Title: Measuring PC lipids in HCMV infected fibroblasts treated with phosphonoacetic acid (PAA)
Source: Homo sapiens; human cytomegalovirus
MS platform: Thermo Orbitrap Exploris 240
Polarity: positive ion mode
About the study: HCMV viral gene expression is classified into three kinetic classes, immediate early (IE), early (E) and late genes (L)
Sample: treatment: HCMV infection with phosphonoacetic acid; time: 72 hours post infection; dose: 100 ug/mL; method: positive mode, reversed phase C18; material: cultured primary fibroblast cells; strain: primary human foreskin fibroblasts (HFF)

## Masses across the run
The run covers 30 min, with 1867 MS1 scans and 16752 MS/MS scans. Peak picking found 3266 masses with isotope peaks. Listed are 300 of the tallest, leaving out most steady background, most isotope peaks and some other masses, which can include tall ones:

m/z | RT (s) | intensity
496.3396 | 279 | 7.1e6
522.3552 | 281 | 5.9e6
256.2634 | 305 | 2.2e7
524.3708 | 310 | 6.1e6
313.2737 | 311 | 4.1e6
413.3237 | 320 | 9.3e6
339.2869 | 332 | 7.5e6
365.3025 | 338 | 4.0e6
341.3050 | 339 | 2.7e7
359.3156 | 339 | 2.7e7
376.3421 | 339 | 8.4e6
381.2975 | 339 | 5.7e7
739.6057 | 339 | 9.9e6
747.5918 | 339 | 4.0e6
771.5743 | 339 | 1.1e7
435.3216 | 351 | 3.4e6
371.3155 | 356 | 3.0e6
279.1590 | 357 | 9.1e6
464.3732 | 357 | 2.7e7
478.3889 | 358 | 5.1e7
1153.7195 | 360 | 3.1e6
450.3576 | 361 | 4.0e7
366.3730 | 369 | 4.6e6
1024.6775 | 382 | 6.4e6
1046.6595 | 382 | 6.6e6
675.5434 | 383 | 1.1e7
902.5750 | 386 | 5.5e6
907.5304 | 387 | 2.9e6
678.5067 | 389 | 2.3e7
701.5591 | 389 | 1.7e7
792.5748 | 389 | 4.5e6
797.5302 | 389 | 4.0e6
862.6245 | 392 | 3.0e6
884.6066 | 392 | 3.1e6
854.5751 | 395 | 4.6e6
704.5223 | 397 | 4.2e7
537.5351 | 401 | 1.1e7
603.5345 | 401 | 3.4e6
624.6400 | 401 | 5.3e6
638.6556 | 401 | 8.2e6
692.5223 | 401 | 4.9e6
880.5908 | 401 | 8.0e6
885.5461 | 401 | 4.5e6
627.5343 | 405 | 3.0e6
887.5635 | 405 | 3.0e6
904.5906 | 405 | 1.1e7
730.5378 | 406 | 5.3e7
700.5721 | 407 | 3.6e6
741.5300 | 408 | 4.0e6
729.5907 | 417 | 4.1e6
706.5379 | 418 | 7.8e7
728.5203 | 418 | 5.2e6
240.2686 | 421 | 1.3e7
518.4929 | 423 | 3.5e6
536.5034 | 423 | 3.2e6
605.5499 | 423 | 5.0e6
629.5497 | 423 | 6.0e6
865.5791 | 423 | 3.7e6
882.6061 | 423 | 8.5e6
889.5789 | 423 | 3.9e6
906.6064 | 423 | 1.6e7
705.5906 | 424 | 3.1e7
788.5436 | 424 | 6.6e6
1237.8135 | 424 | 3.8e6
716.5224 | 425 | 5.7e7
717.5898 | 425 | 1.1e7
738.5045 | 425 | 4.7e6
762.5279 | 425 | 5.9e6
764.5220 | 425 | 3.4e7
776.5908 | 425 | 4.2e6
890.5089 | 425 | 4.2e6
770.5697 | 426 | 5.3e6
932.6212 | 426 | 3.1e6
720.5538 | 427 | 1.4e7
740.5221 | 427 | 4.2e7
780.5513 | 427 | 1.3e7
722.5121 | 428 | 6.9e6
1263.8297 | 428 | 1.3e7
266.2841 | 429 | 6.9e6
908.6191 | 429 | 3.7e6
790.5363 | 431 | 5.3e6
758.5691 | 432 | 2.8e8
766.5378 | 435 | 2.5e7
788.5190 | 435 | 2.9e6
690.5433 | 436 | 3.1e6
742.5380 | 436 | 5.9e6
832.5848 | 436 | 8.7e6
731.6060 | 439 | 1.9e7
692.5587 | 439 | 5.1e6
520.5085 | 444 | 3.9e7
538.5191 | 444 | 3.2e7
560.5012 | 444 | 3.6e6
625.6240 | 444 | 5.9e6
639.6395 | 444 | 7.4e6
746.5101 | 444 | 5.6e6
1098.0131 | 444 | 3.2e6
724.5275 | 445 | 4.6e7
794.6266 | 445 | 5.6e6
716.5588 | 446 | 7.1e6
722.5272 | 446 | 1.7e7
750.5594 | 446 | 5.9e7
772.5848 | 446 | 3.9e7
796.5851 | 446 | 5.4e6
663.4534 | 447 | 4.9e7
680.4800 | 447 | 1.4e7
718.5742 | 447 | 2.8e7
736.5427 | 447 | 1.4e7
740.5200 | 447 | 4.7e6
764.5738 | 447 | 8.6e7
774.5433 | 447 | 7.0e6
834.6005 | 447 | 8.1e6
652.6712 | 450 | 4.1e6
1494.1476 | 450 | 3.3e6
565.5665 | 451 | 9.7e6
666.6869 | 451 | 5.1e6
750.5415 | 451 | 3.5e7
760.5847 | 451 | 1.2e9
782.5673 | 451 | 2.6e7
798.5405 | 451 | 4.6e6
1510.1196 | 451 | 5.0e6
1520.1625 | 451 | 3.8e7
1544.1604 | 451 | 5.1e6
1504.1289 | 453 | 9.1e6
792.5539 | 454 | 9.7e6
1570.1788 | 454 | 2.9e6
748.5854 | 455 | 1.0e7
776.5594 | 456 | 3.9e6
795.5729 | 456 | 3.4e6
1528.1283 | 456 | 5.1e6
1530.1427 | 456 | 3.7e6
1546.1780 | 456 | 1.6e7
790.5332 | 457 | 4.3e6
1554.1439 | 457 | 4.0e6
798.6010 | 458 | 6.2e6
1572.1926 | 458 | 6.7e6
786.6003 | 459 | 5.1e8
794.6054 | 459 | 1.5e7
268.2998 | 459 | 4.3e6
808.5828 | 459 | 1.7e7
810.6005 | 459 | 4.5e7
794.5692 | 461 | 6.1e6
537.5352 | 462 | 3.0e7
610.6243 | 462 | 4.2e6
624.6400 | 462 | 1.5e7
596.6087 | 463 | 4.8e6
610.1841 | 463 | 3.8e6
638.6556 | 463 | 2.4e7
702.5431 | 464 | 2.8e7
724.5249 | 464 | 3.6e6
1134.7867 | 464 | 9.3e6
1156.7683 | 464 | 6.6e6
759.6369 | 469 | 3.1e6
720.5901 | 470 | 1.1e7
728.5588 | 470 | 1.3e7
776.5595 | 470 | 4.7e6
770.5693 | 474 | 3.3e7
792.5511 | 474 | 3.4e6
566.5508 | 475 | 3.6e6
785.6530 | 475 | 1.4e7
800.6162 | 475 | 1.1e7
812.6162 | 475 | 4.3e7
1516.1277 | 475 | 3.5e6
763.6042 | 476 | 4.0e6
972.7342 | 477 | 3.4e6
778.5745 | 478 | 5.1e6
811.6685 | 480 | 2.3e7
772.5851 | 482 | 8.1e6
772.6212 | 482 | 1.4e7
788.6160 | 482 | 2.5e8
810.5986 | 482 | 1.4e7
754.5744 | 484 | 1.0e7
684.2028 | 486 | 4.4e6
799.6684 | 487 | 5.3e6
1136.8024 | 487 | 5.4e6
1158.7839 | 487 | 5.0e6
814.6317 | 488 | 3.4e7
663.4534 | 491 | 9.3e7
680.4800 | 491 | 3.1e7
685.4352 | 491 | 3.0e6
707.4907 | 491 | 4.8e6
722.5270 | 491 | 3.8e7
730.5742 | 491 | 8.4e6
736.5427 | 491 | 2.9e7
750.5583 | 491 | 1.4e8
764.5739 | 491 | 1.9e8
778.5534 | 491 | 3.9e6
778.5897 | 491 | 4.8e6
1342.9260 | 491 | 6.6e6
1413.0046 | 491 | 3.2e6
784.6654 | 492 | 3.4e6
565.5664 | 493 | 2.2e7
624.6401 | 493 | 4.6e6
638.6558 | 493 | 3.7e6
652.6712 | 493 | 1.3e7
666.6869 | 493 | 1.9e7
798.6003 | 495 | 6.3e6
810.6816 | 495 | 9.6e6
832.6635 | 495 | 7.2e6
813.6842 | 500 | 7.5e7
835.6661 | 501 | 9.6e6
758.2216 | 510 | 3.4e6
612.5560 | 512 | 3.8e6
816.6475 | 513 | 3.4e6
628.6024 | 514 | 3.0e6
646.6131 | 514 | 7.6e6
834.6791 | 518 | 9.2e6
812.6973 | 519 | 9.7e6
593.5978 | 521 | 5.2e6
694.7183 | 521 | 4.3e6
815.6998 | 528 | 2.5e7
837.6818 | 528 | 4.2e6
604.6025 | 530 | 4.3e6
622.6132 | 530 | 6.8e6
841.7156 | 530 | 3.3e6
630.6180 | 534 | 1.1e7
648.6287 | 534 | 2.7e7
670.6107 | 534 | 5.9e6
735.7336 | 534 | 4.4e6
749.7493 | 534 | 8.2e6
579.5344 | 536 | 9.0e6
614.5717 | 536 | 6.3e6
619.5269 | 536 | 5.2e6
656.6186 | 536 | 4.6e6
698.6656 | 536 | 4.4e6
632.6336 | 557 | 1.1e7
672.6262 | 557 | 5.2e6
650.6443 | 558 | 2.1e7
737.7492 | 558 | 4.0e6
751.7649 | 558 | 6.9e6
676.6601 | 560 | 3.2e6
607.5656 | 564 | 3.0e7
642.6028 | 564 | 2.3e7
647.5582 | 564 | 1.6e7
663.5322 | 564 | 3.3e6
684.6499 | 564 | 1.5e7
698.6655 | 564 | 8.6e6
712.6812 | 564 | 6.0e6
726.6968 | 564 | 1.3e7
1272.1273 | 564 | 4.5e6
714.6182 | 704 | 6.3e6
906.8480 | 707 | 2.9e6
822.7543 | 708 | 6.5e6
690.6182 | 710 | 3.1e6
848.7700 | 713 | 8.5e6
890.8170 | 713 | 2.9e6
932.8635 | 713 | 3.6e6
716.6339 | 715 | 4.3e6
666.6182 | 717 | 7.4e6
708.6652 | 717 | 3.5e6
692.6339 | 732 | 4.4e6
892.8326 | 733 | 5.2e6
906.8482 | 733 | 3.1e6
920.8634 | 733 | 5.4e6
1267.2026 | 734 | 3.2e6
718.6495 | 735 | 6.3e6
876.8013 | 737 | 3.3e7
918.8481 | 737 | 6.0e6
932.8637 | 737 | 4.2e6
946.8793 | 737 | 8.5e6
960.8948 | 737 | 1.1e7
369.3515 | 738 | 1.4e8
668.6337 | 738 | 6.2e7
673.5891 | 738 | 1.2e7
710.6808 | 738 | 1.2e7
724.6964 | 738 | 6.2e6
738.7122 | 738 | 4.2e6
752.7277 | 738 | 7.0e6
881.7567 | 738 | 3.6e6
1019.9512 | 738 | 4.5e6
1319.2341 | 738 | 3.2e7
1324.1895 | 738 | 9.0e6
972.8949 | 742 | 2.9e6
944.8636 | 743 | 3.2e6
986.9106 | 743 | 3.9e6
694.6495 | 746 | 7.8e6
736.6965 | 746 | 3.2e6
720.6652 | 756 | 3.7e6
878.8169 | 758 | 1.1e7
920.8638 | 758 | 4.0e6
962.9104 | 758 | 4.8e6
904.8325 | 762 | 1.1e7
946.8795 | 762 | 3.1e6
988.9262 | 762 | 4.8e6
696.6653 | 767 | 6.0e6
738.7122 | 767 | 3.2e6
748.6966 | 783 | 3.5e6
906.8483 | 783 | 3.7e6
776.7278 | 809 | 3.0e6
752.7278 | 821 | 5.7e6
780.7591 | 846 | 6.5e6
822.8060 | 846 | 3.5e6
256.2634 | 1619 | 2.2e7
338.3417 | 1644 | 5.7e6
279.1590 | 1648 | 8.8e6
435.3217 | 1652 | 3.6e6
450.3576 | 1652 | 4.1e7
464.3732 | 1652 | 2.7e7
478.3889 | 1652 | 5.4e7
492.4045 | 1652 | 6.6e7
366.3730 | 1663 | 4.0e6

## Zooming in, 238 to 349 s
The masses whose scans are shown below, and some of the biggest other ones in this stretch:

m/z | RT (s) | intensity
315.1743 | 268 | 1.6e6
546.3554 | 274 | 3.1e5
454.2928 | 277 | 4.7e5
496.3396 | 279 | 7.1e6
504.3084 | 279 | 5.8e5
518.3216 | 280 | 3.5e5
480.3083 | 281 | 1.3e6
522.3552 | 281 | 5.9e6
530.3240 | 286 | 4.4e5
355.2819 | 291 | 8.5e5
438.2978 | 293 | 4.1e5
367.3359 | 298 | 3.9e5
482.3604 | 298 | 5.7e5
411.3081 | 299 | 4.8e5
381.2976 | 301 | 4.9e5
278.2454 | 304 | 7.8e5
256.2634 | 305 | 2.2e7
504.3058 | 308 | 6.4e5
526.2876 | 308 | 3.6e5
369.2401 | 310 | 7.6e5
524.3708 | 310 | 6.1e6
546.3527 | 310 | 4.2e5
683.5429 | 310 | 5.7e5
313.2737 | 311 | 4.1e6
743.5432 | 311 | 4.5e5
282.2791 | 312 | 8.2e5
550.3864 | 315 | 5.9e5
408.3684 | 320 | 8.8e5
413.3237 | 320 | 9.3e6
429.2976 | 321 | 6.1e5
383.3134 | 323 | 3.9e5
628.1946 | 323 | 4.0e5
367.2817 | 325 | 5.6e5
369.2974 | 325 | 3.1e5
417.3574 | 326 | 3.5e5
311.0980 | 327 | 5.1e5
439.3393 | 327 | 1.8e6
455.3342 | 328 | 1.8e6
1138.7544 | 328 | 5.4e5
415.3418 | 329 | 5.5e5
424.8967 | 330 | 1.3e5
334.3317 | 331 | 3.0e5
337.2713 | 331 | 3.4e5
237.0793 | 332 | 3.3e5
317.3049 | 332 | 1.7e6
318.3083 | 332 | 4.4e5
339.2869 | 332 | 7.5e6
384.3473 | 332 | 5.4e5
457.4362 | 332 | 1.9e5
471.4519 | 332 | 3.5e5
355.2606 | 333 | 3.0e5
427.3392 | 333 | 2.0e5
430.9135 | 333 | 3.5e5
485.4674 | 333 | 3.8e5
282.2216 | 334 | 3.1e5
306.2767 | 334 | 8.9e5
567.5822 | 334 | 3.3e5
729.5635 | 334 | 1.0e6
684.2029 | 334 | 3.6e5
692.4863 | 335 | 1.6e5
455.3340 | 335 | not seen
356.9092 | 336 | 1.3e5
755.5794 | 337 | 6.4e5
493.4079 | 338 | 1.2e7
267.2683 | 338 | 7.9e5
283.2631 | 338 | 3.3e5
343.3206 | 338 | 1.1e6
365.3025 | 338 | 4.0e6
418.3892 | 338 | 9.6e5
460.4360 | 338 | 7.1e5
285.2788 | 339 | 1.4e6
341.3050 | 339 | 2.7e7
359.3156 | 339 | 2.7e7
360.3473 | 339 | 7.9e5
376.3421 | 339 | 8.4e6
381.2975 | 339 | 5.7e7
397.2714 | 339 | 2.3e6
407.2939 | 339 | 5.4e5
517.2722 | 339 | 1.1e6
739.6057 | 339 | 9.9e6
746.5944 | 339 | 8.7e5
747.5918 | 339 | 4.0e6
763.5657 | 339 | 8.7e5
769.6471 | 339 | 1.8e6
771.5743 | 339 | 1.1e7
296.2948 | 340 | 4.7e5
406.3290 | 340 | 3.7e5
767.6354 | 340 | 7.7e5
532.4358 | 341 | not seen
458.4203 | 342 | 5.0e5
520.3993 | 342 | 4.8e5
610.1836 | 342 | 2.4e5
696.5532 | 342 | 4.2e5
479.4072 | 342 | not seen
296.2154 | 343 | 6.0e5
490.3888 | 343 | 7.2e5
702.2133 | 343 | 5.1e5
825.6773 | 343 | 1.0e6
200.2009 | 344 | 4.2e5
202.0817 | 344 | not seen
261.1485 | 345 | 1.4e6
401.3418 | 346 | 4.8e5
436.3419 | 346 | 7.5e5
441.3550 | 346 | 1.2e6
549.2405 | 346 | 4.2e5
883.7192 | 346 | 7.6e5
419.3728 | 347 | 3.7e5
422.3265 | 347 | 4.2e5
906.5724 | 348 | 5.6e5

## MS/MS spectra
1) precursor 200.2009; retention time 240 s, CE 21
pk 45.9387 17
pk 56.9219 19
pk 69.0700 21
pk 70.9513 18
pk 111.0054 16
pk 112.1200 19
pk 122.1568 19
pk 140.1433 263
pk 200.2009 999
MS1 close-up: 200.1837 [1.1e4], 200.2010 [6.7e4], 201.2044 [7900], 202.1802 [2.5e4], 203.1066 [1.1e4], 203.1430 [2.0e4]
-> The ion is C12H26NO+.
Peaks: 200.2009: C12H26NO+ (precursor); 140.1433: C9H18N+ (C3H8O lost); 69.0700: C5H9+

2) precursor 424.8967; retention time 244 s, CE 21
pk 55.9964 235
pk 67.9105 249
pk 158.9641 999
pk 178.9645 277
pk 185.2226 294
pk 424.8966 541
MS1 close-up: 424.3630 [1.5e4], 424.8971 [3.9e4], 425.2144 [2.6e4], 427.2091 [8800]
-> Reads as inorganic or metal-containing ion. The spectrum may be mixed.

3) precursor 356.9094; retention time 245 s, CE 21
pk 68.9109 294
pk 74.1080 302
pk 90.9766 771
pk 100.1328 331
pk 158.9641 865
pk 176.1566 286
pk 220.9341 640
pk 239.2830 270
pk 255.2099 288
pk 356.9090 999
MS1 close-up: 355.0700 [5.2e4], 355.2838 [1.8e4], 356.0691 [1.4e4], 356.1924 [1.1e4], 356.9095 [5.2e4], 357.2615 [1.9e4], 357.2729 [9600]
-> Reads as inorganic or metal-containing ion.

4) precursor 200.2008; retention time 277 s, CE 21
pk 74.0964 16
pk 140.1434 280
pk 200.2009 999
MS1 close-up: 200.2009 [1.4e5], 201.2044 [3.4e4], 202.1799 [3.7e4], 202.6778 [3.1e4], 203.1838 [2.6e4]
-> Likely formula C12H25NO ([M+H]+, ion C12H26NO+).
Peaks: 200.2009: C12H26NO+ (precursor); 140.1434: C9H18N+ (C3H8O lost); 74.0964: C4H12N+

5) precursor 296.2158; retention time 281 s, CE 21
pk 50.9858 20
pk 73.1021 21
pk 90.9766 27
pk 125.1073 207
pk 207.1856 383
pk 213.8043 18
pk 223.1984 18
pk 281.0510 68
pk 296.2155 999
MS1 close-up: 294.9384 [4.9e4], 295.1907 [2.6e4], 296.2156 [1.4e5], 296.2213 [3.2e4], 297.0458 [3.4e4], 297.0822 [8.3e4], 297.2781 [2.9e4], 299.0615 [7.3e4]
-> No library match. Candidate ion formulas, none certain: C16H30N3S+ 0.29.

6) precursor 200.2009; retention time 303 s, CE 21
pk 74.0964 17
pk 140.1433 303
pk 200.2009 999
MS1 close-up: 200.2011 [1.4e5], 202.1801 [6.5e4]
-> Likely formula C12H25NO ([M+H]+, ion C12H26NO+).
Peaks: 200.2009: C12H26NO+ (precursor); 140.1433: C9H18N+ (C3H8O lost); 74.0964: C4H12N+

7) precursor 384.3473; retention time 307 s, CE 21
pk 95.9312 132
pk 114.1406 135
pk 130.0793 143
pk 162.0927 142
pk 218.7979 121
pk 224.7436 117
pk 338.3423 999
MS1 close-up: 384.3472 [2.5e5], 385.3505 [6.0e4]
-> The ion is C23H46NO3+.
Peaks: 338.3423: C22H44NO+ (CH2O2 lost)

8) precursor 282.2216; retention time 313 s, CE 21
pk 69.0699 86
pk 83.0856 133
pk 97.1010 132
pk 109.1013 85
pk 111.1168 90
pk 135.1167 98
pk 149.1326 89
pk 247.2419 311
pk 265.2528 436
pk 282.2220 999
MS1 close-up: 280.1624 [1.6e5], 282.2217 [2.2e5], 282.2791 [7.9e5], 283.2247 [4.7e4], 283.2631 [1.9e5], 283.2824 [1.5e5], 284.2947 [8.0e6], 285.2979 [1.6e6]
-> Best ion formula, uncertain: C20H28N+. The call may need more than this one scan. The spectrum may be mixed.
Peaks: 282.2220: C20H28N+ (precursor); 149.1326: C11H17+; 135.1167: C10H15+; 111.1168: C8H15+; 109.1013: C8H13+; 97.1010: C7H13+; 83.0856: C6H11+; 69.0699: C5H9+

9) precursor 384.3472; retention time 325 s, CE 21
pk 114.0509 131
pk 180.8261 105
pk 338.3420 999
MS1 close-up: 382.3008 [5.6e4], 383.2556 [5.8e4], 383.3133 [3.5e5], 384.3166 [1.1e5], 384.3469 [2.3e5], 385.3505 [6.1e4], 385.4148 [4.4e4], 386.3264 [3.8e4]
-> The ion is C23H46NO3+.
Peaks: 338.3420: C22H44NO+ (CH2O2 lost)

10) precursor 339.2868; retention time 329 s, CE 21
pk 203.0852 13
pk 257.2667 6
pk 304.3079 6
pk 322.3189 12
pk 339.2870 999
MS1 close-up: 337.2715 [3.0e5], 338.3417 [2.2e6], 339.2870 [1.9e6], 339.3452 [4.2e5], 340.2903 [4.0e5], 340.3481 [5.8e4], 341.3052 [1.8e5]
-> The ion is C19H40NaO3+. This ion alone may not settle the call.

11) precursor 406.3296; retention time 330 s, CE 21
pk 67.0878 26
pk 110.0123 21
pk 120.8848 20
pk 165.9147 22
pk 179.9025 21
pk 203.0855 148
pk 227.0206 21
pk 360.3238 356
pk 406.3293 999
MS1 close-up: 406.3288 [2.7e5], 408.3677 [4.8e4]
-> Best ion formula, uncertain: C23H45NNaO3+. A better scan would help confirm this.
Peaks: 406.3293: C23H45NNaO3+ (precursor); 360.3238: C22H43NNaO+ (CH2O2 lost)

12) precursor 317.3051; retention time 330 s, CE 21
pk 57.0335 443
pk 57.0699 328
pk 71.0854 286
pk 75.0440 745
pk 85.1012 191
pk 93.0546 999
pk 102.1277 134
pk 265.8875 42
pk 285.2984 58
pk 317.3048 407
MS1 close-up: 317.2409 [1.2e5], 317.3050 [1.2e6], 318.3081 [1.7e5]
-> Comes out with scan 10, and together they fit one molecule, C19H40O3, as [M+Na]+ there and [M+H]+ here. Likely the lipid MG O-16:0 (C19H40O3, [M+H]+).
Peaks: 317.3048: C19H41O3+ (precursor); 93.0546: C3H9O3+; 85.1012: C6H13+; 75.0440: C3H7O2+; 71.0854: C5H11+; 57.0699: C4H9+; 57.0335: C3H5O+

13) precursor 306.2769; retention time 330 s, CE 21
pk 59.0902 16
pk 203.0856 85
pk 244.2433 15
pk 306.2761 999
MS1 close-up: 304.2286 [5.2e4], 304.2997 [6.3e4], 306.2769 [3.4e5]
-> The ion is C18H37NNaO+. This ion alone may not settle the call.

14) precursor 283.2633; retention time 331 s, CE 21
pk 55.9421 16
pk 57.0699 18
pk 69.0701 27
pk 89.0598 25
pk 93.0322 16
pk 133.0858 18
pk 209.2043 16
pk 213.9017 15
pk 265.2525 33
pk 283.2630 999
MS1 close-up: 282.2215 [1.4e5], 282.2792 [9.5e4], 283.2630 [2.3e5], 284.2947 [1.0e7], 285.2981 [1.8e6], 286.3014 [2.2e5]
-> Likely formula C18H34O2 ([M+H]+, ion C18H35O2+).
Peaks: 283.2630: C18H35O2+ (precursor); 265.2525: C18H33O+ (H2O lost); 69.0701: C5H9+; 57.0699: C4H9+

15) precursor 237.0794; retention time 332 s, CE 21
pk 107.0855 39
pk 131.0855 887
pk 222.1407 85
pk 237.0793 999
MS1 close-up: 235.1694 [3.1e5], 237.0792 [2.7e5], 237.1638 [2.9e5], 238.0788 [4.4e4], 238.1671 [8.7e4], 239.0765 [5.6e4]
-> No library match. Candidate ion formulas, none certain: C12H14ClN2O+ 0.16. The spectrum may be mixed.

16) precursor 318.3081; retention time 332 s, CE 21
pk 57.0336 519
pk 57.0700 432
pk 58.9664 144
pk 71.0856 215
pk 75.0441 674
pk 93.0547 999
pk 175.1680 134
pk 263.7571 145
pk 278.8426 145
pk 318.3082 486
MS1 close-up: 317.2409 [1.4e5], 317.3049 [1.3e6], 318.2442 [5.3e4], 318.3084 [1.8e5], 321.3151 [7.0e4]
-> Likely the lipid MG O-16:0 (C19H40O3, [M+H]+). What was isolated is the M+1 isotope of that ion.

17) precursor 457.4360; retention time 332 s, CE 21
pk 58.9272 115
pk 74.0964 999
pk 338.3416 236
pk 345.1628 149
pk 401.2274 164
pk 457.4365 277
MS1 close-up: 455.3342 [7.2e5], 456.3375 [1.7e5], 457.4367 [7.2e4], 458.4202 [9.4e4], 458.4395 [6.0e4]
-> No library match. No confident formula.

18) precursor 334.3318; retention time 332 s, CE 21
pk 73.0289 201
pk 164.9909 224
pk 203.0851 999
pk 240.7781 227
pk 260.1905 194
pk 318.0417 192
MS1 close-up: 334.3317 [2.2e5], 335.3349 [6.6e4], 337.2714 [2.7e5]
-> Elutes with scan 10, and the two masses fit one molecule, C19H40O3, as [M+Na]+ there and [M+NH4]+ here. So this ion is probably C19H44NO3+.

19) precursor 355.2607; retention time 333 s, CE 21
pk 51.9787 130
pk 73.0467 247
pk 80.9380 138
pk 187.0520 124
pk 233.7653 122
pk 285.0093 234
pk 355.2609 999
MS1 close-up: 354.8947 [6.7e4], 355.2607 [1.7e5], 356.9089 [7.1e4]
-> Elutes with scan 12, and together they fit one molecule, C19H40O3, as [M+H]+ there and [M+K]+ here. So this ion is probably C19H40KO3+.

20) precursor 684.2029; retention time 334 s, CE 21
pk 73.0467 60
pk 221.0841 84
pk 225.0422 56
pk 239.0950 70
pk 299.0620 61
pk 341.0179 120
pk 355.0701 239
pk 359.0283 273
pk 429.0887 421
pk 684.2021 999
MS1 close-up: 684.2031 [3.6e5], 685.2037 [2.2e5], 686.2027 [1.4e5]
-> Reads as siloxane background ion.

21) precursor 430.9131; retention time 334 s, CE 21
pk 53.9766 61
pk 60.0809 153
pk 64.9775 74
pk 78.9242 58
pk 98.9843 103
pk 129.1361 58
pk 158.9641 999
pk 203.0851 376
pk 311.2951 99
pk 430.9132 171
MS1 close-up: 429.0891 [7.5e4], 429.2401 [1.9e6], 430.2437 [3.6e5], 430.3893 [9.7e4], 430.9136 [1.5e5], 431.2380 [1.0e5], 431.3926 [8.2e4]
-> Reads as salt cluster ion. The spectrum may be mixed.

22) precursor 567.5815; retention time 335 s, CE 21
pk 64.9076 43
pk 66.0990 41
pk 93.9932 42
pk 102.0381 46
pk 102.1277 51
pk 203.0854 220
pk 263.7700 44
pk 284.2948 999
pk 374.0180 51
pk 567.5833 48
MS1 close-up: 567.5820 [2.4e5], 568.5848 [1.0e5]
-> Best ion formula, uncertain: C36H75N2O2+. A better scan would help confirm this.
Peaks: 567.5833: C36H75N2O2+ (precursor); 284.2948: C18H38NO+; 102.1277: C6H16N+

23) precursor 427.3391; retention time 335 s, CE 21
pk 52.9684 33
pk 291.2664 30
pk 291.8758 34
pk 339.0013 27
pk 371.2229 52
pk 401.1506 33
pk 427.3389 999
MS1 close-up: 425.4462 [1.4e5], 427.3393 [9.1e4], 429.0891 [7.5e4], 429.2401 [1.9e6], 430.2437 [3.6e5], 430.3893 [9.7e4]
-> Best ion formula, uncertain: C23H48NaO5+. This ion alone may not settle the call.

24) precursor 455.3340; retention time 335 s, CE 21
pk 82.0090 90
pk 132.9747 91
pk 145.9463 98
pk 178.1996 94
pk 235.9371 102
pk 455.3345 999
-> Best ion formula, uncertain: C24H48NaO6+. This ion alone may not settle the call.

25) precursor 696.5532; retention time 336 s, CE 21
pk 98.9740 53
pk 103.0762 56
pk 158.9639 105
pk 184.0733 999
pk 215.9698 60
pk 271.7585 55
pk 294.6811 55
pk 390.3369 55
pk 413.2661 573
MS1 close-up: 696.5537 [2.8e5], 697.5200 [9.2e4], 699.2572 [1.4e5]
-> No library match. Candidate ion formulas, none certain: C37H79NO8P+ 0.42.

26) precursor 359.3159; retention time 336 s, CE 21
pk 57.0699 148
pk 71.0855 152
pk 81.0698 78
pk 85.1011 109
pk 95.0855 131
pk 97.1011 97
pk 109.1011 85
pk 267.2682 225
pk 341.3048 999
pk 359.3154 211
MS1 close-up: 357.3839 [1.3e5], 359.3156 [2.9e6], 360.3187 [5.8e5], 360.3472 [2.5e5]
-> Lipid MG 18:0 (C21H42O4, [M+H]+), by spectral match. The spectrum gives chain length, not branching or attachment site. Class: monoacylglycerol.
Peaks: 359.3154: C21H43O4+ (precursor); 341.3048: C21H41O3+ (H2O lost); 267.2682: C18H35O+ (C3H8O3 lost); 109.1011: C8H13+; 97.1011: C7H13+; 95.0855: C7H11+; 85.1011: C6H13+; 81.0698: C6H9+; 71.0855: C5H11+; 57.0699: C4H9+

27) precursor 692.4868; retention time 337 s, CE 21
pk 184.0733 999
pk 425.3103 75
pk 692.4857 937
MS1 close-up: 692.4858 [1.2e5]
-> Best ion formula, uncertain: C36H71NO9P+. A better scan would help confirm this.
Peaks: 692.4857: C36H71NO9P+ (precursor); 184.0733: C5H15NO4P+

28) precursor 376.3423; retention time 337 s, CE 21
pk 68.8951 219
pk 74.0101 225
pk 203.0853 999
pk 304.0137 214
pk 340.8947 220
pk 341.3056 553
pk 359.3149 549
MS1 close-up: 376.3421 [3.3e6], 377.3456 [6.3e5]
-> The ion is C21H46NO4+.

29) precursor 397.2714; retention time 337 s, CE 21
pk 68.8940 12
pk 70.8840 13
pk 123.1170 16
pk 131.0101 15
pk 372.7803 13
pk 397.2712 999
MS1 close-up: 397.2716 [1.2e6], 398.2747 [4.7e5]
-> Appears at about the same time as scan 26, and the two masses fit one molecule, C21H42O4, as [M+H]+ there and [M+K]+ here. So this ion is probably C21H42KO4+.

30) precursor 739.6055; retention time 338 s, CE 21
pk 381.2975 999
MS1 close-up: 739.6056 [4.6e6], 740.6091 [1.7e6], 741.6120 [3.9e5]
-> Comes out with scan 26, and together they fit one molecule, C21H42O4, as [M+H]+ there and [2M+Na]+ here. Likely the lipid MG 18:0 (C21H42O4, [2M+Na]+). This ion alone may not settle the call.
Peaks: 381.2975: C21H42NaO4+

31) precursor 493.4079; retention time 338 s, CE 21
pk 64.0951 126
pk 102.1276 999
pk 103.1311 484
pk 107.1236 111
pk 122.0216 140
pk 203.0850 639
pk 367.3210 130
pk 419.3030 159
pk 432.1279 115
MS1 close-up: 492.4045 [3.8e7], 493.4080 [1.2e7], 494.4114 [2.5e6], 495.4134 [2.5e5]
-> Best ion formula, uncertain: C30H54NO4+. What was isolated is the M+1 isotope of that ion.

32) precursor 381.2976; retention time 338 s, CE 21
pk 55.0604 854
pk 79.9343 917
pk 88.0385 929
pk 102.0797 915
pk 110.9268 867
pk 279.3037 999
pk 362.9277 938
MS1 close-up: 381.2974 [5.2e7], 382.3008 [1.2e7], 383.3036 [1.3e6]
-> Appears at about the same time as scan 26, and together they fit one molecule, C21H42O4, as [M+H]+ there and [M+Na]+ here. That would make the ion C21H42NaO4+.

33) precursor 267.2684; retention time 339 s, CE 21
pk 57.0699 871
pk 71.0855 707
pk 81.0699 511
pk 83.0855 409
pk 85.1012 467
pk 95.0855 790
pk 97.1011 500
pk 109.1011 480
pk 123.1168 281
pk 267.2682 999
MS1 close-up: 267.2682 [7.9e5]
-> Elutes with scan 26, whose fragments include this mass, so it may be a piece formed before the scan. From this scan alone: The ion is C18H35O+. Possibly formed in the source.
Peaks: 267.2682: C18H35O+ (precursor); 123.1168: C9H15+; 109.1011: C8H13+; 97.1011: C7H13+; 95.0855: C7H11+; 85.1012: C6H13+; 83.0855: C6H11+; 81.0699: C6H9+; 71.0855: C5H11+; 57.0699: C4H9+

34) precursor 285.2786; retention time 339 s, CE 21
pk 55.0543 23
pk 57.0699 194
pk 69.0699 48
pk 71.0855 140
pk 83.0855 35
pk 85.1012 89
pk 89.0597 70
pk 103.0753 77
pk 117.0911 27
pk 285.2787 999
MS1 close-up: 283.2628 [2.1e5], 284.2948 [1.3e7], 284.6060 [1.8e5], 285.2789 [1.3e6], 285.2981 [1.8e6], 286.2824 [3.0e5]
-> The ion is C18H37O2+. Likely class: Fatty Acyls. Possibly formed in the source.
Peaks: 285.2787: C18H37O2+ (precursor); 117.0911: C6H13O2+; 103.0753: C5H11O2+; 85.1012: C6H13+; 83.0855: C6H11+; 71.0855: C5H11+; 69.0699: C5H9+; 57.0699: C4H9+; 55.0543: C4H7+

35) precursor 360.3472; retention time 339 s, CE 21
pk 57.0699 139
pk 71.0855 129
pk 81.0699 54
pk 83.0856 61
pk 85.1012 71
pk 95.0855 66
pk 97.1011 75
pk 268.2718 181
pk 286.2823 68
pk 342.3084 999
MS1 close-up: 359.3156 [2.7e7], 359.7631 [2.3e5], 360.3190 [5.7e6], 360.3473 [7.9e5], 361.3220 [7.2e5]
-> The ion is C21H46NO3+. This ion alone may not settle the call. Some main peaks are unassigned, so the spectrum may be mixed. The spectrum may be mixed.

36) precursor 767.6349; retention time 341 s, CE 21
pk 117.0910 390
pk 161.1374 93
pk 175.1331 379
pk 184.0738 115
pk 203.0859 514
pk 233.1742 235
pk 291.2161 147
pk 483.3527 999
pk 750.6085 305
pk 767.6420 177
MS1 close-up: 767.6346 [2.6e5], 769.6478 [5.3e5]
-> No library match. No confident formula. Precursor loses NH3 to 750.6085.

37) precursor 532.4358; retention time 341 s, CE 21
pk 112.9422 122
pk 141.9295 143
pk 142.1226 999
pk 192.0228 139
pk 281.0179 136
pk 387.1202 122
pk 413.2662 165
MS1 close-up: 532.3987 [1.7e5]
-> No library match. Candidate ion formulas, none certain: C33H58NO4+ 0.11.

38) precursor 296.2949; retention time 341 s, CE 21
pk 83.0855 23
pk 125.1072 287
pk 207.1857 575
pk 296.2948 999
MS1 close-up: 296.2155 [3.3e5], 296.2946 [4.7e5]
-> Best ion formula, uncertain: C19H38NO+. The call may need more than this one scan.

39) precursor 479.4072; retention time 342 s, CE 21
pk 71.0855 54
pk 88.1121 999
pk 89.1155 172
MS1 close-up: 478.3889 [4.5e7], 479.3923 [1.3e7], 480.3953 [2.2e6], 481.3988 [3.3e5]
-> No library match. No confident formula.

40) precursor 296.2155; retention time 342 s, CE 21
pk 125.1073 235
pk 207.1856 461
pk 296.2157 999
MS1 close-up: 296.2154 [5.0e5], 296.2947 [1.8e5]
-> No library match. Candidate ion formulas, none certain: C16H30N3S+ 0.77. Assuming C16H30N3S+: assigned ions: 207.1856 C13H23N2+, 125.1073 C7H13N2+.

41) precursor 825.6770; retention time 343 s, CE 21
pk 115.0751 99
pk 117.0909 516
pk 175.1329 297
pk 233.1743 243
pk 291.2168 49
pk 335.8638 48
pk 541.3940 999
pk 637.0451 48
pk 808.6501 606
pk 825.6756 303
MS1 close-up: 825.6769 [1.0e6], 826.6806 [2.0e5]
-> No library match. No confident formula. Precursor loses NH3 to 808.6501.

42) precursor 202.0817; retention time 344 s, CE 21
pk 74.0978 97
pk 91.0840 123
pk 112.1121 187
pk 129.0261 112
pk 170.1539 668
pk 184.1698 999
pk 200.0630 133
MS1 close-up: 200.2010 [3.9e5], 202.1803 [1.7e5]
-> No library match. No confident formula.

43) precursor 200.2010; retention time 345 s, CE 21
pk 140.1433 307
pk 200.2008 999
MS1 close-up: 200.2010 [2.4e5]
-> Likely formula C12H25NO ([M+H]+, ion C12H26NO+).
Peaks: 200.2008: C12H26NO+ (precursor); 140.1433: C9H18N+ (C3H8O lost)

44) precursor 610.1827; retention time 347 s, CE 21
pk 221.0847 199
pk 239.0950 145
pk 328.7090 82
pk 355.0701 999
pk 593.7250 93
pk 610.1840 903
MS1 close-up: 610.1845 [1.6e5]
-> Reads as siloxane background ion. A better scan would help confirm this.

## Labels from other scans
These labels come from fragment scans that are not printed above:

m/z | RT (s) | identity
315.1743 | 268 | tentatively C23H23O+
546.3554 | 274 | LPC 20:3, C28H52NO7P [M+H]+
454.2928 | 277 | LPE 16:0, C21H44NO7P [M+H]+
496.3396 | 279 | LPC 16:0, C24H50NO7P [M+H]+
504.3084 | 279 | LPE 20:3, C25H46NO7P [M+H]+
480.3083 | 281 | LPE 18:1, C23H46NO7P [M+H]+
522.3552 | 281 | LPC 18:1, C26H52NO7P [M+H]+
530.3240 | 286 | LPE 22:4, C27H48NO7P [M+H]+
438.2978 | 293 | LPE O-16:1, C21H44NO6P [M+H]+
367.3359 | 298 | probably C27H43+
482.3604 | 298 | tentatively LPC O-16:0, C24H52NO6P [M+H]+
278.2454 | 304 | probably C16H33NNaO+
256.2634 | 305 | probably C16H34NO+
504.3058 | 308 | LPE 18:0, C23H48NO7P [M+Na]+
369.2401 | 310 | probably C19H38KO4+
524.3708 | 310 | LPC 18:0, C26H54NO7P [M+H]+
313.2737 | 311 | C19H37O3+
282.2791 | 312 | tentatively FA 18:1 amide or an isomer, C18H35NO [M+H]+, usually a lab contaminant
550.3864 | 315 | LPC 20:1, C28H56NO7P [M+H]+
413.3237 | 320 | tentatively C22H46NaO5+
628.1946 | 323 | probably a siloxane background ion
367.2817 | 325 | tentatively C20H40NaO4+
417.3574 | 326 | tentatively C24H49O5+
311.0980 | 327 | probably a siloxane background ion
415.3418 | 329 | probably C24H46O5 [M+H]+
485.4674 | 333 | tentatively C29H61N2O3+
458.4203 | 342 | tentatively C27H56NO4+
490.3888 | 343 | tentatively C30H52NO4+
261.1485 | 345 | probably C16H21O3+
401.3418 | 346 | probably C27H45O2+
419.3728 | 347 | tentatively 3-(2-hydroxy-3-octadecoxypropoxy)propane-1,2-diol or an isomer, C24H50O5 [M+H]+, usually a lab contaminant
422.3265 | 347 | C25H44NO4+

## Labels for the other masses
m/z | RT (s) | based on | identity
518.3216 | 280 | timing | probably [M+Na]+ of the molecule that gives 496.3396 (LPC 16:0)
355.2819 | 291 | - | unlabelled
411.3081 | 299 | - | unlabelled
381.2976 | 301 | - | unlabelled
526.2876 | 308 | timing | probably [M+2Na-H]+ of the molecule that gives 504.3058 (LPE 18:0)
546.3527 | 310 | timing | probably [M+Na]+ of the molecule that gives 524.3708 (LPC 18:0)
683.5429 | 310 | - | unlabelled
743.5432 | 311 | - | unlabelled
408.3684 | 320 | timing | probably [M+NH4]+ of the molecule that gives 413.3237 (tentatively C22H46O5)
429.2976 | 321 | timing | probably [M+K]+ of the molecule that gives 413.3237 (tentatively C22H46O5)
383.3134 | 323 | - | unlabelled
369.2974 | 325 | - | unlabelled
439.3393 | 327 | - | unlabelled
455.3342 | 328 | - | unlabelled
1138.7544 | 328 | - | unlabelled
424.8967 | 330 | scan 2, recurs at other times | probably an inorganic or metal-containing ion (perhaps background, or a peak's tail)
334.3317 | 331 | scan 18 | probably C19H44NO3+ (the spectrum may be mixed)
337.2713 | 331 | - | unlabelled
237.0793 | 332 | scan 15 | unlabelled
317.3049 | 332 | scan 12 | likely MG O-16:0, C19H40O3 [M+H]+
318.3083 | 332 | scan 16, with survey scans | probably an isotope peak of 317.3049
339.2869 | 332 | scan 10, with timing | probably [M+Na]+ of the molecule that gives 317.3049 (likely MG O-16:0)
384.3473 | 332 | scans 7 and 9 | C23H46NO3+
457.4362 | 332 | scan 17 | unlabelled
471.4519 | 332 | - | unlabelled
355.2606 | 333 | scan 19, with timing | probably [M+K]+ of the molecule that gives 317.3049 (likely MG O-16:0)
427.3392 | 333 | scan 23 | tentatively C23H48NaO5+
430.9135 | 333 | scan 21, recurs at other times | probably a salt cluster ion (perhaps background, or a peak's tail)
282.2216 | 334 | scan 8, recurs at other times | tentatively C20H28N+ (the spectrum may be mixed) (perhaps background, or a peak's tail)
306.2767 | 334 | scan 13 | probably C18H37NNaO+
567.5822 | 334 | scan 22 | tentatively C36H75N2O2+
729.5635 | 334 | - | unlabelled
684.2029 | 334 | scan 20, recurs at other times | probably a siloxane background ion (perhaps background, or a peak's tail)
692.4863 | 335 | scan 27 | tentatively C36H71NO9P+
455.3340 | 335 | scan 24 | tentatively C24H48NaO6+ (not in the survey scan, so doubtful)
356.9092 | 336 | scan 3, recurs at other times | probably an inorganic or metal-containing ion (perhaps background, or a peak's tail)
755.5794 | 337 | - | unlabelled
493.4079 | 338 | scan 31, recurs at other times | perhaps an isotope peak of C30H54NO4+ (perhaps background, or a peak's tail)
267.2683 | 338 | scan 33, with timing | C18H35O+, probably an in-source fragment of the molecule that gives 359.3156 (putatively MG 18:0)
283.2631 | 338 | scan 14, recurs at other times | probably C18H34O2 [M+H]+ (perhaps background, or a peak's tail)
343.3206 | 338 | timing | probably [M+H]+ of the molecule that gives 360.3473 (C21H42O3)
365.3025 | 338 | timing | probably [M+Na]+ of the molecule that gives 360.3473 (C21H42O3)
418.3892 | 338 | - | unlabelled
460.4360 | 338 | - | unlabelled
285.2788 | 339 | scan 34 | C18H37O2+
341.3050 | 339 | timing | probably [M+H-H2O]+ of the molecule that gives 359.3156 (putatively MG 18:0)
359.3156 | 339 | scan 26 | putatively MG 18:0, C21H42O4 [M+H]+
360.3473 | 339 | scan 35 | probably C21H46NO3+ (the spectrum may be mixed), which with 343.3206 and 365.3025 fits [M+NH4]+ of C21H42O3
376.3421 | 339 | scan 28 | probably C21H46NO4+
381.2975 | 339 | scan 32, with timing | probably [M+Na]+ of the molecule that gives 359.3156 (putatively MG 18:0)
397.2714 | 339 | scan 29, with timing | probably [M+K]+ of the molecule that gives 359.3156 (putatively MG 18:0)
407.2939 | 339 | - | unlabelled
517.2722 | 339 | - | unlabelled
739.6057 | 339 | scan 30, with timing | probably [2M+Na]+ of the molecule that gives 359.3156 (putatively MG 18:0)
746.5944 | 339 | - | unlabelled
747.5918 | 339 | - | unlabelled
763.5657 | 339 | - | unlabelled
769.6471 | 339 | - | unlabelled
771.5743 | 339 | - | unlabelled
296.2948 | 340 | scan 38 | tentatively C19H38NO+
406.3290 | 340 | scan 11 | tentatively C23H45NNaO3+
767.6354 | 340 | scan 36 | unlabelled
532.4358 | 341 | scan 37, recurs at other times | unlabelled (perhaps background, or a peak's tail)
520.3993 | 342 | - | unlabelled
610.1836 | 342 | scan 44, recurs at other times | probably a siloxane background ion (perhaps background, or a peak's tail)
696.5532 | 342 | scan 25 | unlabelled
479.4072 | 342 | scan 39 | unlabelled
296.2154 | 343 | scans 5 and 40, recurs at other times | unlabelled (perhaps background, or a peak's tail)
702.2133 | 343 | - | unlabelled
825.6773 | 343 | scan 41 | unlabelled
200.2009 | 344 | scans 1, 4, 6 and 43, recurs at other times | probably C12H25NO [M+H]+ (perhaps background, or a peak's tail)
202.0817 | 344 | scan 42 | unlabelled
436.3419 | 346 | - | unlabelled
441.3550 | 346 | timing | probably [M+Na]+ of the molecule that gives 419.3728 (C24H50O5), usually a lab contaminant
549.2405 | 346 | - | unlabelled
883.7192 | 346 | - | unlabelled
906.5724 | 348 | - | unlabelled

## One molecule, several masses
- At 279 s, 2 masses probably come from one molecule, LPC 16:0 (C24H50NO7P): 496.3396 [M+H]+ and 518.3216 [M+Na]+.
- At 308 s, 2 masses probably come from one molecule, LPE 18:0 (C23H48NO7P): 504.3058 [M+Na]+ and 526.2876 [M+2Na-H]+.
- At 310 s, 2 masses probably come from one molecule, LPC 18:0 (C26H54NO7P): 524.3708 [M+H]+ and 546.3527 [M+Na]+.
- At 320 s, 3 masses probably come from one molecule, C22H46O5: 413.3237 [M+Na]+, 408.3684 [M+NH4]+ and 429.2976 [M+K]+.
- At 332 s, 3 masses probably come from one molecule, likely MG O-16:0 (C19H40O3): 317.3049 [M+H]+, 339.2869 [M+Na]+ and 355.2606 [M+K]+.
- At 339 s, 6 masses probably come from one molecule, putatively MG 18:0 (C21H42O4): 359.3156 [M+H]+, 381.2975 [M+Na]+, 397.2714 [M+K]+, 341.3050 [M+H-H2O]+, 739.6057 [2M+Na]+ and 267.2683 fragment.
- At 339 s, 3 masses probably come from one molecule, C21H42O3: 360.3473 [M+NH4]+, 343.3206 [M+H]+ and 365.3025 [M+Na]+.
- At 347 s, 2 masses probably come from one molecule, tentatively 3-(2-hydroxy-3-octadecoxypropoxy)propane-1,2-diol or an isomer (C24H50O5), usually a lab contaminant: 419.3728 [M+H]+ and 441.3550 [M+Na]+.